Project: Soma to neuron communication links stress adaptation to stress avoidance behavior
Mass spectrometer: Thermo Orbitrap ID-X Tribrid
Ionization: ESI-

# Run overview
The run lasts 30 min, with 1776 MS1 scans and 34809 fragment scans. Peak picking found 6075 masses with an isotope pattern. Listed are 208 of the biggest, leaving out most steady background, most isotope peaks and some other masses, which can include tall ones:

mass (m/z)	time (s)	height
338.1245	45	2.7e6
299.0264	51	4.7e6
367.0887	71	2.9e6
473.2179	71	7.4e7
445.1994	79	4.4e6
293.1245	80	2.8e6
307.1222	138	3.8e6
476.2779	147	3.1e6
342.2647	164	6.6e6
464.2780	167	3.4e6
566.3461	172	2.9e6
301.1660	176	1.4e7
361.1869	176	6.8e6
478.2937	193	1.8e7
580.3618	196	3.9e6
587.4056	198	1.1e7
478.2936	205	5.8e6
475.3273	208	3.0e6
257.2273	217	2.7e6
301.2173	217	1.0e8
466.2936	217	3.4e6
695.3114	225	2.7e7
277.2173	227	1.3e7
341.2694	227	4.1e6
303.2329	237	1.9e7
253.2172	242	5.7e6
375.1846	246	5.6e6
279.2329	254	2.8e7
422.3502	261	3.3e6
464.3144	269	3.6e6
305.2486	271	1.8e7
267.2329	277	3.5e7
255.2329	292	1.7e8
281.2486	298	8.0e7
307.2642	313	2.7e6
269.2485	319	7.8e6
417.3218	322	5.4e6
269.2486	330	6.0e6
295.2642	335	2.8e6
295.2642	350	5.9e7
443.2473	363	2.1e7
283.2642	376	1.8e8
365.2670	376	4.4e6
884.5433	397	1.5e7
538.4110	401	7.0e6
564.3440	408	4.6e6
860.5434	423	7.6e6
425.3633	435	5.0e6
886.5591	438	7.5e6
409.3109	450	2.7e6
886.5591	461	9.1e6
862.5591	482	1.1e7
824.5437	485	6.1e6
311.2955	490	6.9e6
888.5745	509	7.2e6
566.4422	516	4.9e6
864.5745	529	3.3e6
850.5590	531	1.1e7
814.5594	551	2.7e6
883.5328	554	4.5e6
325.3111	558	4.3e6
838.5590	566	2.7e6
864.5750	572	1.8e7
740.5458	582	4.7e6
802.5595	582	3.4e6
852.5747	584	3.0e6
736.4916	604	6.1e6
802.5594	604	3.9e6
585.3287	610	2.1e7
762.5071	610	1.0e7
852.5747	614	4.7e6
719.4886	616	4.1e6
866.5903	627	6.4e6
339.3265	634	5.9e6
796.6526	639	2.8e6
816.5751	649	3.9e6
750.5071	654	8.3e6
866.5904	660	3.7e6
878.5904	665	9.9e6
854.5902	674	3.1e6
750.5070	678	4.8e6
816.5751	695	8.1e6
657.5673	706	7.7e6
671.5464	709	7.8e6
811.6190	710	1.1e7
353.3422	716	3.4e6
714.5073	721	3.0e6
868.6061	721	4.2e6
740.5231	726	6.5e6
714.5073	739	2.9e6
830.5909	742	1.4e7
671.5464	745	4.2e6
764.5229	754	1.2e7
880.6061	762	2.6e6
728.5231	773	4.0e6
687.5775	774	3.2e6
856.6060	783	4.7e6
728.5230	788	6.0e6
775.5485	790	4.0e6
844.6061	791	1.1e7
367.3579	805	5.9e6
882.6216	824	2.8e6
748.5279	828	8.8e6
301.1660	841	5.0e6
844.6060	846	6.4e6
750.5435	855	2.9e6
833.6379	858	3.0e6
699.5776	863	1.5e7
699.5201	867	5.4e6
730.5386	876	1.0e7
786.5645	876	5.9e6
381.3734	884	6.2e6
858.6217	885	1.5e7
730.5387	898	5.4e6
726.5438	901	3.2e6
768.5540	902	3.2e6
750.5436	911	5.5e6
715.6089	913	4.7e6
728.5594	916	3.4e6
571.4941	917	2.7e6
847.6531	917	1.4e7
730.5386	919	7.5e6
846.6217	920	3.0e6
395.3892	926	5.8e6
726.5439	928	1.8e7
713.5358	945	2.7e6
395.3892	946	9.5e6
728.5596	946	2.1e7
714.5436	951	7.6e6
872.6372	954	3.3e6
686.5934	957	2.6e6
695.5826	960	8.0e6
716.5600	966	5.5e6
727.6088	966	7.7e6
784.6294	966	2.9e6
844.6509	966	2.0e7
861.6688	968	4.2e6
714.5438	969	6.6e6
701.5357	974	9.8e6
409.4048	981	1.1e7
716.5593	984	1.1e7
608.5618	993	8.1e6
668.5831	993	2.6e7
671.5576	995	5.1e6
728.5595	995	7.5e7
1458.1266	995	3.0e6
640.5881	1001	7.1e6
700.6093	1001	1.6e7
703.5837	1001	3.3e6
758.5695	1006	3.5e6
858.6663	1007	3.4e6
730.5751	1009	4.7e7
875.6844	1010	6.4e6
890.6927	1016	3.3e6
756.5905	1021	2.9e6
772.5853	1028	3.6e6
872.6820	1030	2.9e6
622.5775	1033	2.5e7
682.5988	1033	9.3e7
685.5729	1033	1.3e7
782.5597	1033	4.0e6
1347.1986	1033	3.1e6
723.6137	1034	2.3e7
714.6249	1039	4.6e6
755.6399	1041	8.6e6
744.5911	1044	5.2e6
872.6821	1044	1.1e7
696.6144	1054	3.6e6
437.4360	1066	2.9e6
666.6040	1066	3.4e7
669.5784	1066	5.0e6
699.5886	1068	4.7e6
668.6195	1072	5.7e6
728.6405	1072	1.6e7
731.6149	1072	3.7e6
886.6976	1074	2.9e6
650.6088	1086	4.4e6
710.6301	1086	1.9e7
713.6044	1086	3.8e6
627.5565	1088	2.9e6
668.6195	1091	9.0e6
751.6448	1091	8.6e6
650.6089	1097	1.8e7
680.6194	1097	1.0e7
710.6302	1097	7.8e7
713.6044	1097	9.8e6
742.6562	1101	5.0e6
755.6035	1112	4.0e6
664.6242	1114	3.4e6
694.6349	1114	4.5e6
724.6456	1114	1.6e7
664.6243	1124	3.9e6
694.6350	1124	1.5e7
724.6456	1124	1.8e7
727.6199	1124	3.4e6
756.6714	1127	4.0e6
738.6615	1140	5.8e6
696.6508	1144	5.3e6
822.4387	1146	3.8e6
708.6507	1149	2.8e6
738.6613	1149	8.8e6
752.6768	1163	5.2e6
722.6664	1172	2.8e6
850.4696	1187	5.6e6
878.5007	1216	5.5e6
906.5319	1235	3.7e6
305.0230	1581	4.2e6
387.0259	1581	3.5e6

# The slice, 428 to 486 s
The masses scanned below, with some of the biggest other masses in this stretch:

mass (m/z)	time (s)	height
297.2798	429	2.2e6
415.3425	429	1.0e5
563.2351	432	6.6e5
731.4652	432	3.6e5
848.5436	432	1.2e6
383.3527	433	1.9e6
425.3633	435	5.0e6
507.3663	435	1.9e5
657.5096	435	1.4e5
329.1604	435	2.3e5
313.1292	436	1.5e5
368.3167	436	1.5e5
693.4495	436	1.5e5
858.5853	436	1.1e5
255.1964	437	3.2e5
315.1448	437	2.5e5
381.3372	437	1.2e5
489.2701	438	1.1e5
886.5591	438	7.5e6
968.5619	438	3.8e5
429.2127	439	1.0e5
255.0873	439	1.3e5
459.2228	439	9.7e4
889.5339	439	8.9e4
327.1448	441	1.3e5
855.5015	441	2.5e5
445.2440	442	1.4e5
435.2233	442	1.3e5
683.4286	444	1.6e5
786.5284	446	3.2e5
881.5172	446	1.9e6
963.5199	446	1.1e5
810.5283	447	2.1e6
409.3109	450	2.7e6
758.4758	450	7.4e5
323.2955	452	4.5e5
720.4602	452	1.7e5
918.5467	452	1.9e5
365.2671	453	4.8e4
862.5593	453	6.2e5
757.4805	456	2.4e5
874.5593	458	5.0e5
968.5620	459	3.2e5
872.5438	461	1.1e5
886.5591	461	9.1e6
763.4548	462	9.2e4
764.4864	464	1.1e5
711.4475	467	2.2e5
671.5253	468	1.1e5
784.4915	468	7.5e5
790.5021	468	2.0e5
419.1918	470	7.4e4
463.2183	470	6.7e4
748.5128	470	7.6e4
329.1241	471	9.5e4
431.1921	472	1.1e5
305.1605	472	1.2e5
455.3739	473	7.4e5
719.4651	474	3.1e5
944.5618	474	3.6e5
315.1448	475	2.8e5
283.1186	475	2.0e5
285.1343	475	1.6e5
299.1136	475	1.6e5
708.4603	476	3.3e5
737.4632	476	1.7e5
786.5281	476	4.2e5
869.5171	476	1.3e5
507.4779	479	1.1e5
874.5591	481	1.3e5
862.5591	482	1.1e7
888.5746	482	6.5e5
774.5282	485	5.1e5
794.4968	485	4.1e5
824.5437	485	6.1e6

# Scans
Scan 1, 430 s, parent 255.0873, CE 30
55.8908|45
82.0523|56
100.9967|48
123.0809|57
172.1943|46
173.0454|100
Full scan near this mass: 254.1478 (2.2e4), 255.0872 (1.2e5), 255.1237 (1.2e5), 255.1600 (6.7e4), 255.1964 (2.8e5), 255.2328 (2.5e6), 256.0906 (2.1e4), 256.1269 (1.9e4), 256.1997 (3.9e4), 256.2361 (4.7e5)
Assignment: Ion formula C12H15O6-; adduct and structure open. A better scan would help confirm this. The spectrum may be mixed.

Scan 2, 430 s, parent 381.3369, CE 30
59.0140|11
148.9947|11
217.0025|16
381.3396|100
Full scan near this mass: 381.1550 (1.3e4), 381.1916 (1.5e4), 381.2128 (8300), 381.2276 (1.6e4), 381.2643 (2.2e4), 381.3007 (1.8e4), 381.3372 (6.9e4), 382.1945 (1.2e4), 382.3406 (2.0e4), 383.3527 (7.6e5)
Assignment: Best ion formula, uncertain: C24H45O3-. A better scan would help confirm this. The spectrum may be mixed.

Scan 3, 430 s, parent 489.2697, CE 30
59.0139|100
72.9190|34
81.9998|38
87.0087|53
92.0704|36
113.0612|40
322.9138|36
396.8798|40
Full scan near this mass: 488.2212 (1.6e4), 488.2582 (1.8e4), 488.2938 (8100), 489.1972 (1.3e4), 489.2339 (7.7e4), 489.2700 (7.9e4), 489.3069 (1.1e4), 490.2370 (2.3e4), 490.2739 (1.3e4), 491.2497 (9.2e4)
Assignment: Best ion formula, uncertain: C24H41O10-. A better scan would help confirm this. The spectrum may be mixed.
Peak formulas, by exact mass:
  59.0139 C2H3O2-
  87.0087 C3H3O3-
  113.0612 C6H9O2-

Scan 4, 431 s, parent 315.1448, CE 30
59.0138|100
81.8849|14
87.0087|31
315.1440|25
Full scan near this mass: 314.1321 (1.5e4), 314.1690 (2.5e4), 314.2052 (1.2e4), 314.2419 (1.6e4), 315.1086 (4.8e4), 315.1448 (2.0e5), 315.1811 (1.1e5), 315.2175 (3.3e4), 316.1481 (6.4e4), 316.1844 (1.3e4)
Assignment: Ion formula C15H23O7-; adduct and structure open. A better scan would help confirm this.
Peak formulas, by exact mass:
  59.0138 C2H3O2-
  87.0087 C3H3O3-
  315.1440 precursor

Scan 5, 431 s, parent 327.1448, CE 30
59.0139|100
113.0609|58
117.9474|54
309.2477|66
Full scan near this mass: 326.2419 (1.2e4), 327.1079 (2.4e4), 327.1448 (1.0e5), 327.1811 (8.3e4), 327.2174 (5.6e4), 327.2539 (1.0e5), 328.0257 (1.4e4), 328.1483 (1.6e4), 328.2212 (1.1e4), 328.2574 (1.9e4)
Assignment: Best ion formula, uncertain: C16H23O7-. The spectrum may be mixed.
Peak formulas, by exact mass:
  59.0139 C2H3O2-
  113.0609 C6H9O2-

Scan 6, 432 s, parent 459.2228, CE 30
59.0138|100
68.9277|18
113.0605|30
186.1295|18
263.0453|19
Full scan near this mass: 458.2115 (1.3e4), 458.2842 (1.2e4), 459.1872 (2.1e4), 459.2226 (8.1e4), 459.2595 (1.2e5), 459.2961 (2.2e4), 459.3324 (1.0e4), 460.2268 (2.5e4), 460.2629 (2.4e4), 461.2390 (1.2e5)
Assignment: Best ion formula, uncertain: C22H35O10-. The spectrum may be mixed.
Peak formulas, by exact mass:
  59.0138 C2H3O2-
  113.0605 C6H9O2-

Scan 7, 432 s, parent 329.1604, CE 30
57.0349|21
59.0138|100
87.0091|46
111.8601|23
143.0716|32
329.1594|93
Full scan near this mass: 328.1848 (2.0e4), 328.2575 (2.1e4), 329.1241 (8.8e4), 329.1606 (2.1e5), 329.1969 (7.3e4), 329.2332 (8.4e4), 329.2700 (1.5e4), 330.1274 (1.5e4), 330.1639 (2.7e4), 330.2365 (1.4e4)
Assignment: Best ion formula, uncertain: C16H25O7-. The spectrum may be mixed.
Peak formulas, by exact mass:
  57.0349 C3H5O-
  59.0138 C2H3O2-
  87.0091 C3H3O3-
  143.0716 C7H11O3-
  329.1594 precursor

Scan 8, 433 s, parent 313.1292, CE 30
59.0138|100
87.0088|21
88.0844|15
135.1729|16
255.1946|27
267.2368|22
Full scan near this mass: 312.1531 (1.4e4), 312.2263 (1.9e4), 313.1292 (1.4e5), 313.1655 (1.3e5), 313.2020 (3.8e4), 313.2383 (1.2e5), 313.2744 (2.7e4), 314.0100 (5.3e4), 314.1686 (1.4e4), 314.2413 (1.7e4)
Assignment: Best ion formula, uncertain: C15H21O7-. A better scan would help confirm this. The spectrum may be mixed.
Peak formulas, by exact mass:
  59.0138 C2H3O2-
  87.0088 C3H3O3-

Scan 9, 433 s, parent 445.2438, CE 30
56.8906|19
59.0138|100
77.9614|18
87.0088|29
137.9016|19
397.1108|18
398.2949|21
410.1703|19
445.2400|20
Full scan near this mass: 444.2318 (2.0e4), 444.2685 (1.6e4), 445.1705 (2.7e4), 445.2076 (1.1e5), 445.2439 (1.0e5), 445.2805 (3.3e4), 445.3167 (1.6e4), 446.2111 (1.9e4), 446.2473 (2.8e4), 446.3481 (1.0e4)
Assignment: Best ion formula, uncertain: C22H37O9-. A better scan would help confirm this. The spectrum may be mixed.
Peak formulas, by exact mass:
  59.0138 C2H3O2-
  87.0088 C3H3O3-
  445.2400 precursor

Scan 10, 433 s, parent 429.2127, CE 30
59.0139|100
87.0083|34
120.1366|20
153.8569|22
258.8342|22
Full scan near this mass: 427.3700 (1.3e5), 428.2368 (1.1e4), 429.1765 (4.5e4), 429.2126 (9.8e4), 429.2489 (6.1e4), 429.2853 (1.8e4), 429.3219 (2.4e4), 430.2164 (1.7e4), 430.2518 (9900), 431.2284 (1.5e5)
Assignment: Best ion formula, uncertain: C21H33O9-. A better scan would help confirm this. The spectrum may be mixed.
Peak formulas, by exact mass:
  59.0139 C2H3O2-
  87.0083 C3H3O3-

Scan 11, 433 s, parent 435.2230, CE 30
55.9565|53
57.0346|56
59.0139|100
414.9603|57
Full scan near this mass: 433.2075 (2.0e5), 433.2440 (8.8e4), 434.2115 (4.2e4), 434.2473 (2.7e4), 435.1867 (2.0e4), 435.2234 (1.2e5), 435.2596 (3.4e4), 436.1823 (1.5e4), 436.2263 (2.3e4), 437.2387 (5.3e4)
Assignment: Best ion formula, uncertain: C20H35O10-.
Peak formulas, by exact mass:
  57.0346 C3H5O-
  59.0139 C2H3O2-

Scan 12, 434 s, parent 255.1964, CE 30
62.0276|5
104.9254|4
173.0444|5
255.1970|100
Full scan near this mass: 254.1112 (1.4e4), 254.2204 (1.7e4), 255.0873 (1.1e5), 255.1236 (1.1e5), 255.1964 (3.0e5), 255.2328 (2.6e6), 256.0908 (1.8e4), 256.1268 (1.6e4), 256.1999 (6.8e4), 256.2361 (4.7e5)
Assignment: Ion formula C15H27O3-; adduct and structure open. A better scan would help confirm this. The spectrum may be mixed.

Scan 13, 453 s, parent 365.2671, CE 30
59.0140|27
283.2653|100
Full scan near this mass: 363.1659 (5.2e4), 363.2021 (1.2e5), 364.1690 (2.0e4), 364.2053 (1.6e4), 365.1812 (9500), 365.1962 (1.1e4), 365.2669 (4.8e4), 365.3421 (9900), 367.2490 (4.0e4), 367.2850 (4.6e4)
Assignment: Best ion formula, uncertain: C20H38NaO4-. This ion alone may not settle the call.

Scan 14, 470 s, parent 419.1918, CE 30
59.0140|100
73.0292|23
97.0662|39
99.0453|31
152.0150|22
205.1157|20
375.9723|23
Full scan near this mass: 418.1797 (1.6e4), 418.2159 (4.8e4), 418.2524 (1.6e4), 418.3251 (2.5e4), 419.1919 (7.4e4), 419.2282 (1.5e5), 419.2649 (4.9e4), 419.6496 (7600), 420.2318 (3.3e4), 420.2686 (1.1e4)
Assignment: Best ion formula, uncertain: C19H31O10-. The spectrum may be mixed.
Peak formulas, by exact mass:
  59.0140 C2H3O2-
  73.0292 C3H5O2-
  97.0662 C6H9O-
  99.0453 C5H7O2-

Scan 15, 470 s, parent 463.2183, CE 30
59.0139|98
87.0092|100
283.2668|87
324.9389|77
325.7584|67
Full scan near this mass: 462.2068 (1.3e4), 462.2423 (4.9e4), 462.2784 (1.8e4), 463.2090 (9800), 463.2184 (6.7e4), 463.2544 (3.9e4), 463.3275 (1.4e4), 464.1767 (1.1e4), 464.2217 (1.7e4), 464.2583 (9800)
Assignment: Best ion formula, uncertain: C21H35O11-. This ion alone may not settle the call. The spectrum may be mixed.

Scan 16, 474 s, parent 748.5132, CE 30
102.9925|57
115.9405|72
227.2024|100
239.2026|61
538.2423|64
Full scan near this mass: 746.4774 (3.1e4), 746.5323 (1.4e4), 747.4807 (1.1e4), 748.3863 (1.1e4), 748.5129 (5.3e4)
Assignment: Likely formula C38H74NO8P ([M+HCOO]-, ion C39H75NO10P-).

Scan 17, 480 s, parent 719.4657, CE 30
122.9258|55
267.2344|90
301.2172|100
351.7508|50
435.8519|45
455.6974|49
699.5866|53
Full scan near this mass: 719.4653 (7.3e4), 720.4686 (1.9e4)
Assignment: Best ion formula, uncertain: C41H68O8P-. A better scan would help confirm this. Some main peaks are unassigned, so the spectrum may be mixed.

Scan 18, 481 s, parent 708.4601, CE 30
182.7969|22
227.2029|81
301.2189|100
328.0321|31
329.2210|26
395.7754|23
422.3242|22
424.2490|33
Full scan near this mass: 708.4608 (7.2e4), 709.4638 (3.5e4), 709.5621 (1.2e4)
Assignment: Ion formula C39H67NO8P-; adduct and structure open.

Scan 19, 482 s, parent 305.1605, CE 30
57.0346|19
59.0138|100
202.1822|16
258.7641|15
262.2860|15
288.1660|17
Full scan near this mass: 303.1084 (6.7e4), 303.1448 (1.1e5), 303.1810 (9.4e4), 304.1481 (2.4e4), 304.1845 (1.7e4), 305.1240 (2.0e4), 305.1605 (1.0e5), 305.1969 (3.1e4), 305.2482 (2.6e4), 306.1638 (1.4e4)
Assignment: Best ion formula, uncertain: C14H25O7-.
Peak formulas, by exact mass:
  57.0346 C3H5O-
  59.0138 C2H3O2-

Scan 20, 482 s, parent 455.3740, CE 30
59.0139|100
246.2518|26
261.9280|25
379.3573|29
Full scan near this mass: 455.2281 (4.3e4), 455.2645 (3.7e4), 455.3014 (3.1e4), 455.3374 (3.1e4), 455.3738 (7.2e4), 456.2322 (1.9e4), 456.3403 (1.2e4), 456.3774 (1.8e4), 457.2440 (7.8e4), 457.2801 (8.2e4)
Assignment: Best ion formula, uncertain: C27H51O5-. The spectrum may be mixed.
Peak formulas, by exact mass:
  59.0139 C2H3O2-
  379.3573 C25H47O2- (loss of C2H4O3)

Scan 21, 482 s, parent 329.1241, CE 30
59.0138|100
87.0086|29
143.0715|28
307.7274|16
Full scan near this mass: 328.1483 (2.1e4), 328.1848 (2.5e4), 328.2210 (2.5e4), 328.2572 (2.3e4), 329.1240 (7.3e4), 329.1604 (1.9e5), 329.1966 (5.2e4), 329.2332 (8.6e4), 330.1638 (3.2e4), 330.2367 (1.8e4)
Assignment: Best ion formula, uncertain: C15H21O8-. A better scan would help confirm this. The spectrum may be mixed.
Peak formulas, by exact mass:
  59.0138 C2H3O2-
  87.0086 C3H3O3-
  143.0715 C7H11O3-

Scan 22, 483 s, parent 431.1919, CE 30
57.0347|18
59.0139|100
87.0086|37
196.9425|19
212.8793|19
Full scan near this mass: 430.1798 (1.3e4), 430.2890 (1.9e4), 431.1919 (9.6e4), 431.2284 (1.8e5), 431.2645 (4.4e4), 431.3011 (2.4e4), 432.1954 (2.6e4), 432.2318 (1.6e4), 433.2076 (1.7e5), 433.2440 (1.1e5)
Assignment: Ion formula C20H31O10-; adduct and structure open.
Peak formulas, by exact mass:
  57.0347 C3H5O-
  59.0139 C2H3O2-
  87.0086 C3H3O3-

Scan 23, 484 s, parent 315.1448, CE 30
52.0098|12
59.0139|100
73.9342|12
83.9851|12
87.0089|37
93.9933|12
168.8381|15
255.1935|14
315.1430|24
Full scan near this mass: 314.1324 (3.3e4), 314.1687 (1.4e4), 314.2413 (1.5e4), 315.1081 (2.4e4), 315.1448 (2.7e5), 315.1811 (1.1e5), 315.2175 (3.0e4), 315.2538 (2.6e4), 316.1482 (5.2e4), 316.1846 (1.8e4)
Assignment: Best ion formula, uncertain: C15H23O7-.
Peak formulas, by exact mass:
  59.0139 C2H3O2-
  83.9851 C3O3-•
  87.0089 C3H3O3-
  315.1430 precursor

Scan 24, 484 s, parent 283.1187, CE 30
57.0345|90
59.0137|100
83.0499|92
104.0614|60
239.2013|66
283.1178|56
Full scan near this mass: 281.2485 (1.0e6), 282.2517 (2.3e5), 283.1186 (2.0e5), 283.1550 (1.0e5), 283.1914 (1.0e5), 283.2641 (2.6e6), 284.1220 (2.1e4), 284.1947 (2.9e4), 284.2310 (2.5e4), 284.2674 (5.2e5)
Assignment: Ion formula C14H19O6-; adduct and structure open. A better scan would help confirm this. The spectrum may be mixed.
Peak formulas, by exact mass:
  57.0345 C3H5O-
  59.0137 C2H3O2-
  83.0499 C5H7O-
  283.1178 precursor

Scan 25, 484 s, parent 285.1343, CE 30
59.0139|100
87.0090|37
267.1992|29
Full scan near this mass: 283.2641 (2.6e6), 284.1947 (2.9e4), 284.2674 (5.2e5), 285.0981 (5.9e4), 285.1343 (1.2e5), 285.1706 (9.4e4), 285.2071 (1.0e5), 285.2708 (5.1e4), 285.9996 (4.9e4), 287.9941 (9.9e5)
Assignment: Ion formula C14H21O6-; adduct and structure open. A better scan would help confirm this. The spectrum may be mixed.
Peak formulas, by exact mass:
  59.0139 C2H3O2-
  87.0090 C3H3O3-

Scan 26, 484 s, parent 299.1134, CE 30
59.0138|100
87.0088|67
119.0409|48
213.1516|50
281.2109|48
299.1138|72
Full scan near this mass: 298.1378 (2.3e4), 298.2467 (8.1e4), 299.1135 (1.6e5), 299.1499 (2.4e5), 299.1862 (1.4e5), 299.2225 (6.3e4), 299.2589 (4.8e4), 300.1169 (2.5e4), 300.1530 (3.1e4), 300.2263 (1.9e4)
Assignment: Best ion formula, uncertain: C14H19O7-. The spectrum may be mixed.
Peak formulas, by exact mass:
  59.0138 C2H3O2-
  87.0088 C3H3O3-
  299.1138 precursor

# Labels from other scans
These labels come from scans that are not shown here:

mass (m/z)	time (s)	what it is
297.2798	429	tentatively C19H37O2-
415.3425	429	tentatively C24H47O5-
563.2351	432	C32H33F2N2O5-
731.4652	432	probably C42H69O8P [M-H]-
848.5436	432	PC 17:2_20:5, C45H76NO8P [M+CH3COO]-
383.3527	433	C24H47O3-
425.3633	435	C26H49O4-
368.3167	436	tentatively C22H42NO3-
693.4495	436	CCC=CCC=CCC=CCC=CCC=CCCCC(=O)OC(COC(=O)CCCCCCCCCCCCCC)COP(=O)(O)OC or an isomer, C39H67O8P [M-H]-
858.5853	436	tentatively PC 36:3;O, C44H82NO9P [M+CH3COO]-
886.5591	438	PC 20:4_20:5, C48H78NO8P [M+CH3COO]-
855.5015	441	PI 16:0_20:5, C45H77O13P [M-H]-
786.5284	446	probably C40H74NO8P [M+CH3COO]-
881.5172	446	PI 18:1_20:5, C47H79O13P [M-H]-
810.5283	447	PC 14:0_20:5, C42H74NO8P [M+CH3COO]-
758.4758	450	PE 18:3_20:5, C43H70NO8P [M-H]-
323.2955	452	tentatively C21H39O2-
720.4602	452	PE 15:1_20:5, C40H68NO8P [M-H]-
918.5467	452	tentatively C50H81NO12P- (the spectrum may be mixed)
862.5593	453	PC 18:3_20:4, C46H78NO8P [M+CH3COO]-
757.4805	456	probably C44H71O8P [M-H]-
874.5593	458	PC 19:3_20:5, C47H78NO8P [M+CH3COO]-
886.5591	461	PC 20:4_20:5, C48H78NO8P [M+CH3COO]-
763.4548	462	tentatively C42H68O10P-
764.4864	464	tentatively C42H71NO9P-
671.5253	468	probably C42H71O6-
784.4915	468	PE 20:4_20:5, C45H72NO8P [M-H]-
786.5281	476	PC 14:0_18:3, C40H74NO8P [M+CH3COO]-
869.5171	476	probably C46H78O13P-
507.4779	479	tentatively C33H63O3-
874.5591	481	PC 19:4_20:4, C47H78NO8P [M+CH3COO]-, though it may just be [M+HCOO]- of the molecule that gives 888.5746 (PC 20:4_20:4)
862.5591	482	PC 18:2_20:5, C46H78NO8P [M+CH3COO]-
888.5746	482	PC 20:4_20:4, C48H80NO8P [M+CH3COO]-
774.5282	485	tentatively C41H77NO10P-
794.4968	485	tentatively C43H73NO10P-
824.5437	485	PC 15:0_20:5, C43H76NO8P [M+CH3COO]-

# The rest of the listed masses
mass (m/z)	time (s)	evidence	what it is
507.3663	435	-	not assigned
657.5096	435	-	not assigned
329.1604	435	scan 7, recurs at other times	tentatively C16H25O7- (the spectrum may be mixed) (perhaps background, or a peak's tail)
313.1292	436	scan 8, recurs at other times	tentatively C15H21O7- (the spectrum may be mixed) (perhaps background, or a peak's tail)
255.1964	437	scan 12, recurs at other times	probably C15H27O3- (the spectrum may be mixed) (perhaps background, or a peak's tail)
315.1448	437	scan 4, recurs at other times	probably C15H23O7- (perhaps background, or a peak's tail)
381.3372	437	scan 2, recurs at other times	tentatively C24H45O3- (the spectrum may be mixed) (perhaps background, or a peak's tail)
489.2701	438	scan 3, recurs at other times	tentatively C24H41O10- (the spectrum may be mixed) (perhaps background, or a peak's tail)
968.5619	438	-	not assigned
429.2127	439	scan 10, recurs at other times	tentatively C21H33O9- (the spectrum may be mixed) (perhaps background, or a peak's tail)
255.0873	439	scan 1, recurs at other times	probably C12H15O6- (the spectrum may be mixed) (perhaps background, or a peak's tail)
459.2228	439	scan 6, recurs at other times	tentatively C22H35O10- (the spectrum may be mixed) (perhaps background, or a peak's tail)
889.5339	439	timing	probably [M+NO3]- of the molecule that gives 886.5591 (PC 20:4_20:5)
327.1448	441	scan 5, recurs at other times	tentatively C16H23O7- (the spectrum may be mixed) (perhaps background, or a peak's tail)
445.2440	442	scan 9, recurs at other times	tentatively C22H37O9- (the spectrum may be mixed) (perhaps background, or a peak's tail)
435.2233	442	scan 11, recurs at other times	tentatively C20H35O10- (perhaps background, or a peak's tail)
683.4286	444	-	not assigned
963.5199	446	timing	probably [M-H+CH3COONa]- of the molecule that gives 881.5172 (PI 18:1_20:5)
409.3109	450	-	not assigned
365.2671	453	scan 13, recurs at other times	tentatively C20H38NaO4- (perhaps background, or a peak's tail)
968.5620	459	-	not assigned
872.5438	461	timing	probably [M+HCOO]- of the molecule that gives 886.5591 (PC 20:4_20:5)
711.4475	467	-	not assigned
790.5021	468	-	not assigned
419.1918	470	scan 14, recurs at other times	tentatively C19H31O10- (the spectrum may be mixed) (perhaps background, or a peak's tail)
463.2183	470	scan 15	tentatively C21H35O11- (the spectrum may be mixed)
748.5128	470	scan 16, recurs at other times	probably C38H74NO8P [M+HCOO]- (perhaps background, or a peak's tail)
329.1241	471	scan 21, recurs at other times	tentatively C15H21O8- (the spectrum may be mixed) (perhaps background, or a peak's tail)
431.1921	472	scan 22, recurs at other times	C20H31O10- (perhaps background, or a peak's tail)
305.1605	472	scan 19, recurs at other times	tentatively C14H25O7- (perhaps background, or a peak's tail)
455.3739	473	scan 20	tentatively C27H51O5- (the spectrum may be mixed)
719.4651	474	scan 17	tentatively C41H68O8P- (the spectrum may be mixed)
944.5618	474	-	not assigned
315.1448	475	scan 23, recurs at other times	tentatively C15H23O7- (perhaps background, or a peak's tail)
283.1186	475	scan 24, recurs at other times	probably C14H19O6- (the spectrum may be mixed) (perhaps background, or a peak's tail)
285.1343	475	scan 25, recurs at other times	probably C14H21O6- (the spectrum may be mixed) (perhaps background, or a peak's tail)
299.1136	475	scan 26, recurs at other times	tentatively C14H19O7- (the spectrum may be mixed) (perhaps background, or a peak's tail)
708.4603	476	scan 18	probably C39H67NO8P-
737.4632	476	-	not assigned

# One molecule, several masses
- At 438 s, 2 masses probably come from one molecule, PC 20:4_20:5 (C48H78NO8P): 886.5591 [M+CH3COO]- and 889.5339 [M+NO3]-.
- At 446 s, 2 masses probably come from one molecule, PI 18:1_20:5 (C47H79O13P): 881.5172 [M-H]- and 963.5199 [M-H+CH3COONa]-.
- At 461 s, 2 masses probably come from one molecule, PC 20:4_20:5 (C48H78NO8P): 886.5591 [M+CH3COO]- and 872.5438 [M+HCOO]-.